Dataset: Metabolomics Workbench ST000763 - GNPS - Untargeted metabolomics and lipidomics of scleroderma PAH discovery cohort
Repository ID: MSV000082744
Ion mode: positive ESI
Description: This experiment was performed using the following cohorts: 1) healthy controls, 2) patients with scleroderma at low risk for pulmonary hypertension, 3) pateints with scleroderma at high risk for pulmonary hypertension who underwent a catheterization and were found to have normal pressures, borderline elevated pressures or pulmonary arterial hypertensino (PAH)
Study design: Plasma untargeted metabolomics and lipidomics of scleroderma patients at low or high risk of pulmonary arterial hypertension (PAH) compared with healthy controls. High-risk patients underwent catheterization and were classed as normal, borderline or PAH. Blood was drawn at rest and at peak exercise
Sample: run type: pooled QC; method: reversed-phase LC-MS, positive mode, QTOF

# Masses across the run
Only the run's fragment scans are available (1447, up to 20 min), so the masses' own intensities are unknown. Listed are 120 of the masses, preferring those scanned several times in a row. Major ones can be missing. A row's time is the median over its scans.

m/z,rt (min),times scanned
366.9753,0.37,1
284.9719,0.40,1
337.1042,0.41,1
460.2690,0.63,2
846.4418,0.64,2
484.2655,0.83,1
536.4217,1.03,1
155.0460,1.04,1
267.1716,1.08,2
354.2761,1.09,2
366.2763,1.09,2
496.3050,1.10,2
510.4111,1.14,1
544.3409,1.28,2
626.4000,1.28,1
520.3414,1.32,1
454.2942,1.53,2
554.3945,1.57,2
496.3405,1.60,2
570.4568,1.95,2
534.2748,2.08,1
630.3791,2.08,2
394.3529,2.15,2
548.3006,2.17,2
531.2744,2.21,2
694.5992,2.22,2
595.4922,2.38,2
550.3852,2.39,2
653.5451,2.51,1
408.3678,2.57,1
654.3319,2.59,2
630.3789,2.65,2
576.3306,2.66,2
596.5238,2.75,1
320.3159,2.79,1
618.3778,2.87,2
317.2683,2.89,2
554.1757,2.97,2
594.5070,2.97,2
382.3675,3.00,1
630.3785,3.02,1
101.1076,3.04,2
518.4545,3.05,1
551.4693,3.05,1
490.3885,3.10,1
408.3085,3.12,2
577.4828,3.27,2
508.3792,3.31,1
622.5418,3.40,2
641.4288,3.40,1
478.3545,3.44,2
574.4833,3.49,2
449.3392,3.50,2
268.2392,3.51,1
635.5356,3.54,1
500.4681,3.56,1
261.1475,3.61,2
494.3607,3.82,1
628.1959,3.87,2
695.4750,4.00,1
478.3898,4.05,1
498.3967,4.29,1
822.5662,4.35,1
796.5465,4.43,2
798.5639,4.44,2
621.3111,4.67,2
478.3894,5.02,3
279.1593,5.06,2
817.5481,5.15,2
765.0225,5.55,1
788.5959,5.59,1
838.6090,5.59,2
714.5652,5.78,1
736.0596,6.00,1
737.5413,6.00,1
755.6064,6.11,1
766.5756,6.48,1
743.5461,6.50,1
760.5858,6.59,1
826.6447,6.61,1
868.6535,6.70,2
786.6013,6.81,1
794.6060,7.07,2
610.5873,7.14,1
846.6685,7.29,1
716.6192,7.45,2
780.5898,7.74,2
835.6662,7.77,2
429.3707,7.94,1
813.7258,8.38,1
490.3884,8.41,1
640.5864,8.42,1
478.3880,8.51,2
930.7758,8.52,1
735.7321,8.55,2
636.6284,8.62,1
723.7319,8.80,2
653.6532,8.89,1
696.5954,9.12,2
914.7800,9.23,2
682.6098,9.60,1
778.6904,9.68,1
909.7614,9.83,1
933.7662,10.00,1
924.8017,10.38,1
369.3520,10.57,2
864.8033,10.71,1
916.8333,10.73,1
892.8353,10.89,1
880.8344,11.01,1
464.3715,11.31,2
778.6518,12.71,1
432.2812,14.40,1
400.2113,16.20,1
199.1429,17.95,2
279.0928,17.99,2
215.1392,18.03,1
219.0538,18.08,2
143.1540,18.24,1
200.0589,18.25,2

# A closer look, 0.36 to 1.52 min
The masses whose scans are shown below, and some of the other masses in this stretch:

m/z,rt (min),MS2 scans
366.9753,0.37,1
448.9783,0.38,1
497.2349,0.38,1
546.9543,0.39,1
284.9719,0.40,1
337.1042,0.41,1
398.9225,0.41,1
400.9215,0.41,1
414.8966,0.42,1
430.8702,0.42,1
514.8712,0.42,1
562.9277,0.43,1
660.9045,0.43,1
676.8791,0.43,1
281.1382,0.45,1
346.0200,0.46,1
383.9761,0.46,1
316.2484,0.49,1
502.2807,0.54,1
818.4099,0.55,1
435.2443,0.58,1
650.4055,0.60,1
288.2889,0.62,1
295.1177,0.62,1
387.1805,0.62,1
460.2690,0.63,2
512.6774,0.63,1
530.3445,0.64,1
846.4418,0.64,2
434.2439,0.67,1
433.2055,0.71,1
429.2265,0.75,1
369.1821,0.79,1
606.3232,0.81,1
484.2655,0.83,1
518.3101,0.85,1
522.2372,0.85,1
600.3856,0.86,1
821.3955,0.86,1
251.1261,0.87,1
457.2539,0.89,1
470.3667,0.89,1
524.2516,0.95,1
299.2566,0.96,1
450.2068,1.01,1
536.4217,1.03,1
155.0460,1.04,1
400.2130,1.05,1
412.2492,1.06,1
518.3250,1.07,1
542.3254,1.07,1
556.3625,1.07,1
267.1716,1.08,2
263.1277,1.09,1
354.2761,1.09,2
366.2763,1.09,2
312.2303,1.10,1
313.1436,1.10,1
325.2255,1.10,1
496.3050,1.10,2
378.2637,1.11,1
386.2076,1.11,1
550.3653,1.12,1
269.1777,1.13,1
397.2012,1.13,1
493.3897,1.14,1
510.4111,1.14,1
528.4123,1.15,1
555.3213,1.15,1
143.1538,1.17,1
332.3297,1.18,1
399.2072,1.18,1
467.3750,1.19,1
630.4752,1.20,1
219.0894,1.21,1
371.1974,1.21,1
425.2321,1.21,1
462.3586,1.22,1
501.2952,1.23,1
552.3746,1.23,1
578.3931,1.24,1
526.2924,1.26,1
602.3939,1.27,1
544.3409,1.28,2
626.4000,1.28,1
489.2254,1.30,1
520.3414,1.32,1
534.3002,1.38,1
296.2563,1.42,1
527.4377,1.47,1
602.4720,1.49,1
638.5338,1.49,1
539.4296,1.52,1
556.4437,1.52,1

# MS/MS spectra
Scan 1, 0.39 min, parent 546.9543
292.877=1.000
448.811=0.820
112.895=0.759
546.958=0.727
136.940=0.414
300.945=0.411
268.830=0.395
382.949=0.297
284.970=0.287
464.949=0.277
Likely inorganic or metal-containing ion. Confidence 0.80.

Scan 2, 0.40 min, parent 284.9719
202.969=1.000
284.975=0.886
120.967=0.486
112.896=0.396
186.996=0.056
Likely inorganic or metal-containing ion. Confidence 0.80.

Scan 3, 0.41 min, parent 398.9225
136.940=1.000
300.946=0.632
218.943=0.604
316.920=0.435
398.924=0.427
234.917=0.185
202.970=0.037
Likely inorganic or metal-containing ion. Confidence 0.80.

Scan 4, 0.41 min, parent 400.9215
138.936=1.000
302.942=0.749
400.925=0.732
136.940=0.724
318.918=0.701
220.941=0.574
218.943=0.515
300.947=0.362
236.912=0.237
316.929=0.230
Likely inorganic or metal-containing ion. Confidence 0.80.

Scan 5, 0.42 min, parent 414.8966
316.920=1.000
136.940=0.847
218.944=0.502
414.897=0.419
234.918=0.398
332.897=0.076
Likely inorganic or metal-containing ion. Confidence 0.80.

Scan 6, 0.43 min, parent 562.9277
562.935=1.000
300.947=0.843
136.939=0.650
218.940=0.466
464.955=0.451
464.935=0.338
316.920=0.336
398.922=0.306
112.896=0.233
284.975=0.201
Likely inorganic or metal-containing ion. Confidence 0.80.

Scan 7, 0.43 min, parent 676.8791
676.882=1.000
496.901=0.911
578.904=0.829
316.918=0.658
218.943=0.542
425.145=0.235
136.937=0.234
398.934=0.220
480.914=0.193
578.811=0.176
Likely inorganic or metal-containing ion. This scan alone may not settle the call. Confidence 0.75.

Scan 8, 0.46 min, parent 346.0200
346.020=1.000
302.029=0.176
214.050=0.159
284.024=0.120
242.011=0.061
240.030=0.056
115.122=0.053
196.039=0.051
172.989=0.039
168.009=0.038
Likely metal adduct ion. Confidence 0.65.

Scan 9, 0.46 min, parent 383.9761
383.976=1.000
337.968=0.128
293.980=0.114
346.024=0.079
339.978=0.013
Likely inorganic or metal-containing ion. Confidence 0.80.

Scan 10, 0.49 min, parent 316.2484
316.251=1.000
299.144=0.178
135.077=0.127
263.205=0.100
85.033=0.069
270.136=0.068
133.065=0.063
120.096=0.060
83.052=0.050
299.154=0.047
Composition C17H34NO4+; not identified further. This scan alone may not settle the call.

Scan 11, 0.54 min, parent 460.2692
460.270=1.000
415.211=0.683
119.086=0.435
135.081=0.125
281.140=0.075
Best ion formula, uncertain: C26H38NO6+. Confidence 0.59.
Fragment ions:
119.086 C9H11+
135.081 C9H11O+
281.140 C15H21O5+
415.211 C24H31O6+
460.270 C26H38NO6+ (precursor)

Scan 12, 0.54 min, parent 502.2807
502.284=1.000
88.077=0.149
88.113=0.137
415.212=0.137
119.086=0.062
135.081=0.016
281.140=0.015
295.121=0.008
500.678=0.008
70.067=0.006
Small ions: 119.086 C9H11+, 88.113 C5H14N+.

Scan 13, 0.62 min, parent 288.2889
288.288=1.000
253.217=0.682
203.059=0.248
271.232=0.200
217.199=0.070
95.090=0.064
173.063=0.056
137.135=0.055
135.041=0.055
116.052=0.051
No confident match or formula.

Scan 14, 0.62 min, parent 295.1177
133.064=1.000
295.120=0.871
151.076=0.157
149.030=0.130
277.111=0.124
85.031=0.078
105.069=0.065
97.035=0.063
Best ion formula, uncertain: C15H19O6+. This ion alone may not settle the call.

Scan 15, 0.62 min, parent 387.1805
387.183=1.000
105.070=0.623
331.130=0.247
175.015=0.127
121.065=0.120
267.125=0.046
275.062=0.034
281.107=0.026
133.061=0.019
[M+H]+ of C22H26O6; best candidate, uncertain: Cc1ccc(C2OC3COC(c4ccc(C)cc4)OC3C(C(O)CO)O2)cc1. Confidence 0.51.
Fragment ions:
105.070 C8H9+
121.065 C8H9O+
267.125 C14H19O5+
387.183 C22H27O6+ (precursor)
Chance of each structure for C22H26O6 [M+H]+:
Cc1ccc(C2OC3COC(c4ccc(C)cc4)OC3C(C(O)CO)O2)cc1 (0.51)
Cc1ccc(C2OCC(C(O)C(O)C3COC(c4ccc(C)cc4)O3)O2)cc1 (0.05)
none of these (0.44)

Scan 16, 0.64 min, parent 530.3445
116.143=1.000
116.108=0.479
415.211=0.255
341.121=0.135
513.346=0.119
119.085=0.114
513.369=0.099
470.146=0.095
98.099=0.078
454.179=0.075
Tentative formulas, best first: C24H53NO9P+ 0.12. Small ions: 119.085 C9H11+, 116.143 C7H18N+, 116.108 C6H14NO+.

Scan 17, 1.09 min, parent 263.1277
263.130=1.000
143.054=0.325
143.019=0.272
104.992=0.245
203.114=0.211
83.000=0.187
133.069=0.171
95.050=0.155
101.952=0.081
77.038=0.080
Composition C15H19O4+; not identified further. This scan alone may not settle the call.

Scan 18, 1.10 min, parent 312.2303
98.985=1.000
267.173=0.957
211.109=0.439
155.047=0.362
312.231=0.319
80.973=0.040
Ion C14H35NO4P+, likely [M+NH4]+ of C14H31O4P; structure open. Confidence 0.71. Class: Organic phosphoric acids and derivatives.
Fragment ions:
98.985 H4O4P+
155.047 C4H12O4P+
211.109 C8H20O4P+
267.173 C12H28O4P+
312.231 C14H35NO4P+ (precursor)
Chance of each structure for C14H31O4P [M+NH4]+:
dibutyl hexyl phosphate, CCCCCCOP(=O)(OCCCC)OCCCC (0.11)
butyl ethyl octyl phosphate, CCCCCCCCOP(=O)(OCC)OCCCC (0.04)
none of these (0.85)

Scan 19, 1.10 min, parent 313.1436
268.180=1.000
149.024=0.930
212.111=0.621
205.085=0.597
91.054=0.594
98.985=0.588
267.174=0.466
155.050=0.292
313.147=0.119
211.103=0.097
[M+H]+ of C19H20O4; probably Benzyl butyl phthalate, CCCCOC(=O)c1ccccc1C(=O)OCc1ccccc1 or a near isomer.

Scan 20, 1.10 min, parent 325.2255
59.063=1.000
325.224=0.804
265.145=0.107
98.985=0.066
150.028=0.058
Composition C14H34N2O4P+; not identified further. This ion alone may not settle the call.

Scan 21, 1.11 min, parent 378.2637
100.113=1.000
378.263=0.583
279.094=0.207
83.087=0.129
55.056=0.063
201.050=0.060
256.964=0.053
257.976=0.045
Ion C22H36NO4+, likely [M+H]+ of C22H35NO4; structure open. Confidence 0.79. Class: Benzene and substituted derivatives. This scan alone may not settle the call.
Fragment ions:
100.113 C6H14N+
378.263 C22H36NO4+ (precursor)
Chance of each structure for C22H35NO4 [M+H]+:
CCCCCCCCOC(=O)c1ccccc1C(=O)OCCN(CC)CC (0.14)
none of these (0.86)

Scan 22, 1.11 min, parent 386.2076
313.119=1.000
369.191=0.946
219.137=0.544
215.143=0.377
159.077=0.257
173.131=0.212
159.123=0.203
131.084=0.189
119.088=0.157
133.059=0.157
Small ions: 159.123 C6H15N4O+, 159.077 C6H11N2O3+.

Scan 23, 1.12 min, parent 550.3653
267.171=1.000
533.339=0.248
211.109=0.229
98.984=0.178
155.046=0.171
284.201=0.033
Best ion formula, uncertain: C24H58NO8P2+. This ion alone may not settle the call. Confidence 0.61.
Fragment ions:
98.984 H4O4P+
155.046 C4H12O4P+
211.109 C8H20O4P+
267.171 C12H28O4P+
533.339 C24H55O8P2+

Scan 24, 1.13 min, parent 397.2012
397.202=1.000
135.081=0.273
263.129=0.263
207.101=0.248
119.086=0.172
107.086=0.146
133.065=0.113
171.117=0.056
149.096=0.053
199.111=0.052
Best ion formula, uncertain: C24H29O5+. Confidence 0.58.
Fragment ions:
107.086 C8H11+
119.086 C9H11+
133.065 C9H9O+
135.081 C9H11O+
149.096 C10H13O+
171.117 C13H15+
199.111 C14H15O+
207.101 C12H15O3+
263.129 C15H19O4+
397.202 C24H29O5+ (precursor)
Chance of each structure for C24H30O6 [M+H-H2O]+:
Dimethyldibenzylidene sorbitol, Cc1ccc(C2OC3COC(c4ccc(C)c(C)c4)OC3C(C(O)CO)O2)cc1C (0.10)
Cc1cc(C)cc(C2OC3COC(c4cc(C)cc(C)c4)OC3C(C(O)CO)O2)c1 (0.03)
none of these (0.87)

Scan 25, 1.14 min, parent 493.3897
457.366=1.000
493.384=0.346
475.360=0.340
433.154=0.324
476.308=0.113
Best ion formula, uncertain: C30H53O5+. Confidence 0.50.
Fragment ions:
457.366 C30H49O3+
493.384 C30H53O5+ (precursor)

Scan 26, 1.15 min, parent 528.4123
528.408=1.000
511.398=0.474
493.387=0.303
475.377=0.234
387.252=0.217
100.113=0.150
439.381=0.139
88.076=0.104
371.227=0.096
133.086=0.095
Small ions: 100.113 C6H14N+, 88.076 C4H10NO+.

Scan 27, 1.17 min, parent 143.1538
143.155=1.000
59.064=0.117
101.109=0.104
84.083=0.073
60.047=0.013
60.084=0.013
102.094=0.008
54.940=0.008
Best ion formula, uncertain: C8H19N2+. This scan alone may not settle the call.

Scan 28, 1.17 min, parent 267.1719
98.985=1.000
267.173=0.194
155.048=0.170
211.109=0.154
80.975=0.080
[M+H]+ of C12H27O4P: Tributyl phosphate, CCCCOP(=O)(OCCCC)OCCCC. Confidence 0.92. Class: Organic phosphoric acids and derivatives.
Fragment ions:
80.975 H2O3P+
98.985 H4O4P+
155.048 C4H12O4P+
211.109 C8H20O4P+
267.173 C12H28O4P+ (precursor)
Chance of each structure for C12H27O4P [M+H]+:
Tributyl phosphate, CCCCOP(=O)(OCCCC)OCCCC (0.92)
none of these (0.08)

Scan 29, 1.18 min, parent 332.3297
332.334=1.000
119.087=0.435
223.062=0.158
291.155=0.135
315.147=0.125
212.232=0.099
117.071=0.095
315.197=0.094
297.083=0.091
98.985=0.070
Best ion formula, uncertain: C23H42N+. This scan alone may not settle the call.

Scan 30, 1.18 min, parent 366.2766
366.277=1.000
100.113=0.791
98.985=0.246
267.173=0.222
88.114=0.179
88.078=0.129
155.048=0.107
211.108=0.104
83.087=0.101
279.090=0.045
Best ion formula, uncertain: C18H41NO4P+. Confidence 0.69. Class: Organic phosphoric acids and derivatives.
Fragment ions:
98.985 H4O4P+
100.113 C6H14N+
155.048 C4H12O4P+
267.173 C12H28O4P+
366.277 C18H41NO4P+ (precursor)

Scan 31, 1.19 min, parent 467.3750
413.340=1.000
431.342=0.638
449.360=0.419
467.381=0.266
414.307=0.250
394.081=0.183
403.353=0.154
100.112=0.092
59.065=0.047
Best ion formula, uncertain: C28H51O5+. This scan alone may not settle the call.

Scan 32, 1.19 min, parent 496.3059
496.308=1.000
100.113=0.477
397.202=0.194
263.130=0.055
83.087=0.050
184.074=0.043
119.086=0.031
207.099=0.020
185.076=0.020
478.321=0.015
Small ions: 119.086 C9H11+, 100.113 C6H14N+.

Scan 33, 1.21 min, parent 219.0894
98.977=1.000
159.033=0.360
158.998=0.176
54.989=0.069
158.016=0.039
Likely metal adduct ion. Confidence 0.71.

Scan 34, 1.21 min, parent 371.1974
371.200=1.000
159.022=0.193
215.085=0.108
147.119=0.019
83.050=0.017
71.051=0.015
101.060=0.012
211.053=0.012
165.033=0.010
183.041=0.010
Ion C19H32O5P+, likely [M+H]+ of C19H31O5P; structure open.

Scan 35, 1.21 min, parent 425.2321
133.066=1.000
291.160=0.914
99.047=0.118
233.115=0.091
Best ion formula, uncertain: C26H33O5+. This scan alone may not settle the call.

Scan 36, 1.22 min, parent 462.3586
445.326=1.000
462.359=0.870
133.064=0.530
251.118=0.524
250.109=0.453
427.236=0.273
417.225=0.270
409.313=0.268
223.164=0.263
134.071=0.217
Best ion formula, uncertain: C28H48NO4+.

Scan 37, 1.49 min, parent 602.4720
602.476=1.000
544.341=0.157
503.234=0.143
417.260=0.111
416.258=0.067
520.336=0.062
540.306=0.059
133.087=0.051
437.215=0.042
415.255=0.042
Small ions: 133.087 C6H13O3+.

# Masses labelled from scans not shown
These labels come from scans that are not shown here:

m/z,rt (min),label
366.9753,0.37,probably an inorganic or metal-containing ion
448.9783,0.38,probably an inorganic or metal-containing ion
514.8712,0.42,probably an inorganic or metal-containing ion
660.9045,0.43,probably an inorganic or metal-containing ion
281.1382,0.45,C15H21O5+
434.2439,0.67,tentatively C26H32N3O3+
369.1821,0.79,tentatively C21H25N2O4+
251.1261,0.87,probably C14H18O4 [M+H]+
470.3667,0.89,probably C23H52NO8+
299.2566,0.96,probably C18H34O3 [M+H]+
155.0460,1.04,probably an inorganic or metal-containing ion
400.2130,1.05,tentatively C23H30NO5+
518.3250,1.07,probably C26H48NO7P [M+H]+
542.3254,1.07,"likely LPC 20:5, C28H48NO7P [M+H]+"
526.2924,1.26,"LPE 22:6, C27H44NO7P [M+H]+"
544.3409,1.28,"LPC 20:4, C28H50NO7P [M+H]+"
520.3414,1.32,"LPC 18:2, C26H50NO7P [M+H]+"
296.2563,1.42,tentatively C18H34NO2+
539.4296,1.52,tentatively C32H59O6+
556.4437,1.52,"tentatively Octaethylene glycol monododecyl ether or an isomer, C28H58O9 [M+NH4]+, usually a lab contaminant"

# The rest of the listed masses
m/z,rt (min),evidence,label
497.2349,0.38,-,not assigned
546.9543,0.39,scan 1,probably an inorganic or metal-containing ion
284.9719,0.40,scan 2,probably an inorganic or metal-containing ion
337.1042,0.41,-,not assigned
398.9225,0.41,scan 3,probably an inorganic or metal-containing ion
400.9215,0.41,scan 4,probably an inorganic or metal-containing ion
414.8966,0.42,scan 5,probably an inorganic or metal-containing ion
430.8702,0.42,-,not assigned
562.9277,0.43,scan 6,probably an inorganic or metal-containing ion
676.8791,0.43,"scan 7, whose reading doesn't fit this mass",not assigned
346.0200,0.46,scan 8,probably a metal adduct ion
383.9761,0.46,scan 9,probably an inorganic or metal-containing ion
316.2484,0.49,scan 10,probably C17H34NO4+
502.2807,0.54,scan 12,not assigned
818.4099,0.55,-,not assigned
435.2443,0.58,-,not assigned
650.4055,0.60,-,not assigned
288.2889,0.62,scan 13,not assigned
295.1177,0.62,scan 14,tentatively C15H19O6+
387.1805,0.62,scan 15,"tentatively Cc1ccc(C2OC3COC(c4ccc(C)cc4)OC3C(C(O)CO)O2)cc1, C22H26O6 [M+H]+"
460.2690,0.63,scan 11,tentatively C26H38NO6+
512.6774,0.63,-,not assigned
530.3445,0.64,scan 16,not assigned
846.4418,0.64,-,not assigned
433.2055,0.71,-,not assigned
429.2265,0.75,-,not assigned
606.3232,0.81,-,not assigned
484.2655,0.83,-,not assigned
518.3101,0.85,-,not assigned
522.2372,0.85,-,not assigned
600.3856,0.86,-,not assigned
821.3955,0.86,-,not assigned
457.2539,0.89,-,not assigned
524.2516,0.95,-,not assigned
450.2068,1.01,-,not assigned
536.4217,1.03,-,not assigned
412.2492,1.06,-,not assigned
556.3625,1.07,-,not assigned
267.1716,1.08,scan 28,"Tributyl phosphate, C12H27O4P [M+H]+, usually a lab contaminant"
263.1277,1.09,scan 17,probably C15H19O4+
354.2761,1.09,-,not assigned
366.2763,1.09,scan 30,tentatively C18H41NO4P+
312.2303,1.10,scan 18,probably C14H31O4P [M+NH4]+
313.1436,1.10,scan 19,"likely Benzyl butyl phthalate or an isomer, C19H20O4 [M+H]+, usually a lab contaminant"
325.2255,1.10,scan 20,probably C14H34N2O4P+
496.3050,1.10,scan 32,not assigned
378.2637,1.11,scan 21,probably C22H35NO4 [M+H]+
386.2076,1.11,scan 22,not assigned
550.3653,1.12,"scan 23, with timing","probably [2M+NH4]+ of the molecule that gives 267.1716 (Tributyl phosphate), usually a lab contaminant"
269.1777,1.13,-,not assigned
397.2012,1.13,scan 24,tentatively C24H29O5+
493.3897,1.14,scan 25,tentatively C30H53O5+
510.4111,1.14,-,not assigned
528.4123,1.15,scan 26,not assigned
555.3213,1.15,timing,"probably [2M+Na]+ of the molecule that gives 267.1716 (Tributyl phosphate), usually a lab contaminant"
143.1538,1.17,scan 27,tentatively C8H19N2+
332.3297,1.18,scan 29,tentatively C23H42N+
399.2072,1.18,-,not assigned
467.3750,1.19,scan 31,tentatively C28H51O5+
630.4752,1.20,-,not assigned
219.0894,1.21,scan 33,probably a metal adduct ion
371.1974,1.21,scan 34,probably C19H31O5P [M+H]+
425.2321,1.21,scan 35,tentatively C26H33O5+
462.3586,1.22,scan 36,tentatively C28H48NO4+
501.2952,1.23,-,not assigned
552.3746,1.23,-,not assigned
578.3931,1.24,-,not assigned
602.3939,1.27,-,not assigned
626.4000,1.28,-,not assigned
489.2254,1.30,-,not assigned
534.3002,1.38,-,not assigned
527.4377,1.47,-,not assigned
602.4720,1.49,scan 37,not assigned
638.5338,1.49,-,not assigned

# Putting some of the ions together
- At 1.08 min, 3 masses probably come from one molecule, Tributyl phosphate (C12H27O4P), usually a lab contaminant: 267.1716 [M+H]+, 555.3213 [2M+Na]+ and 550.3653 [2M+NH4]+.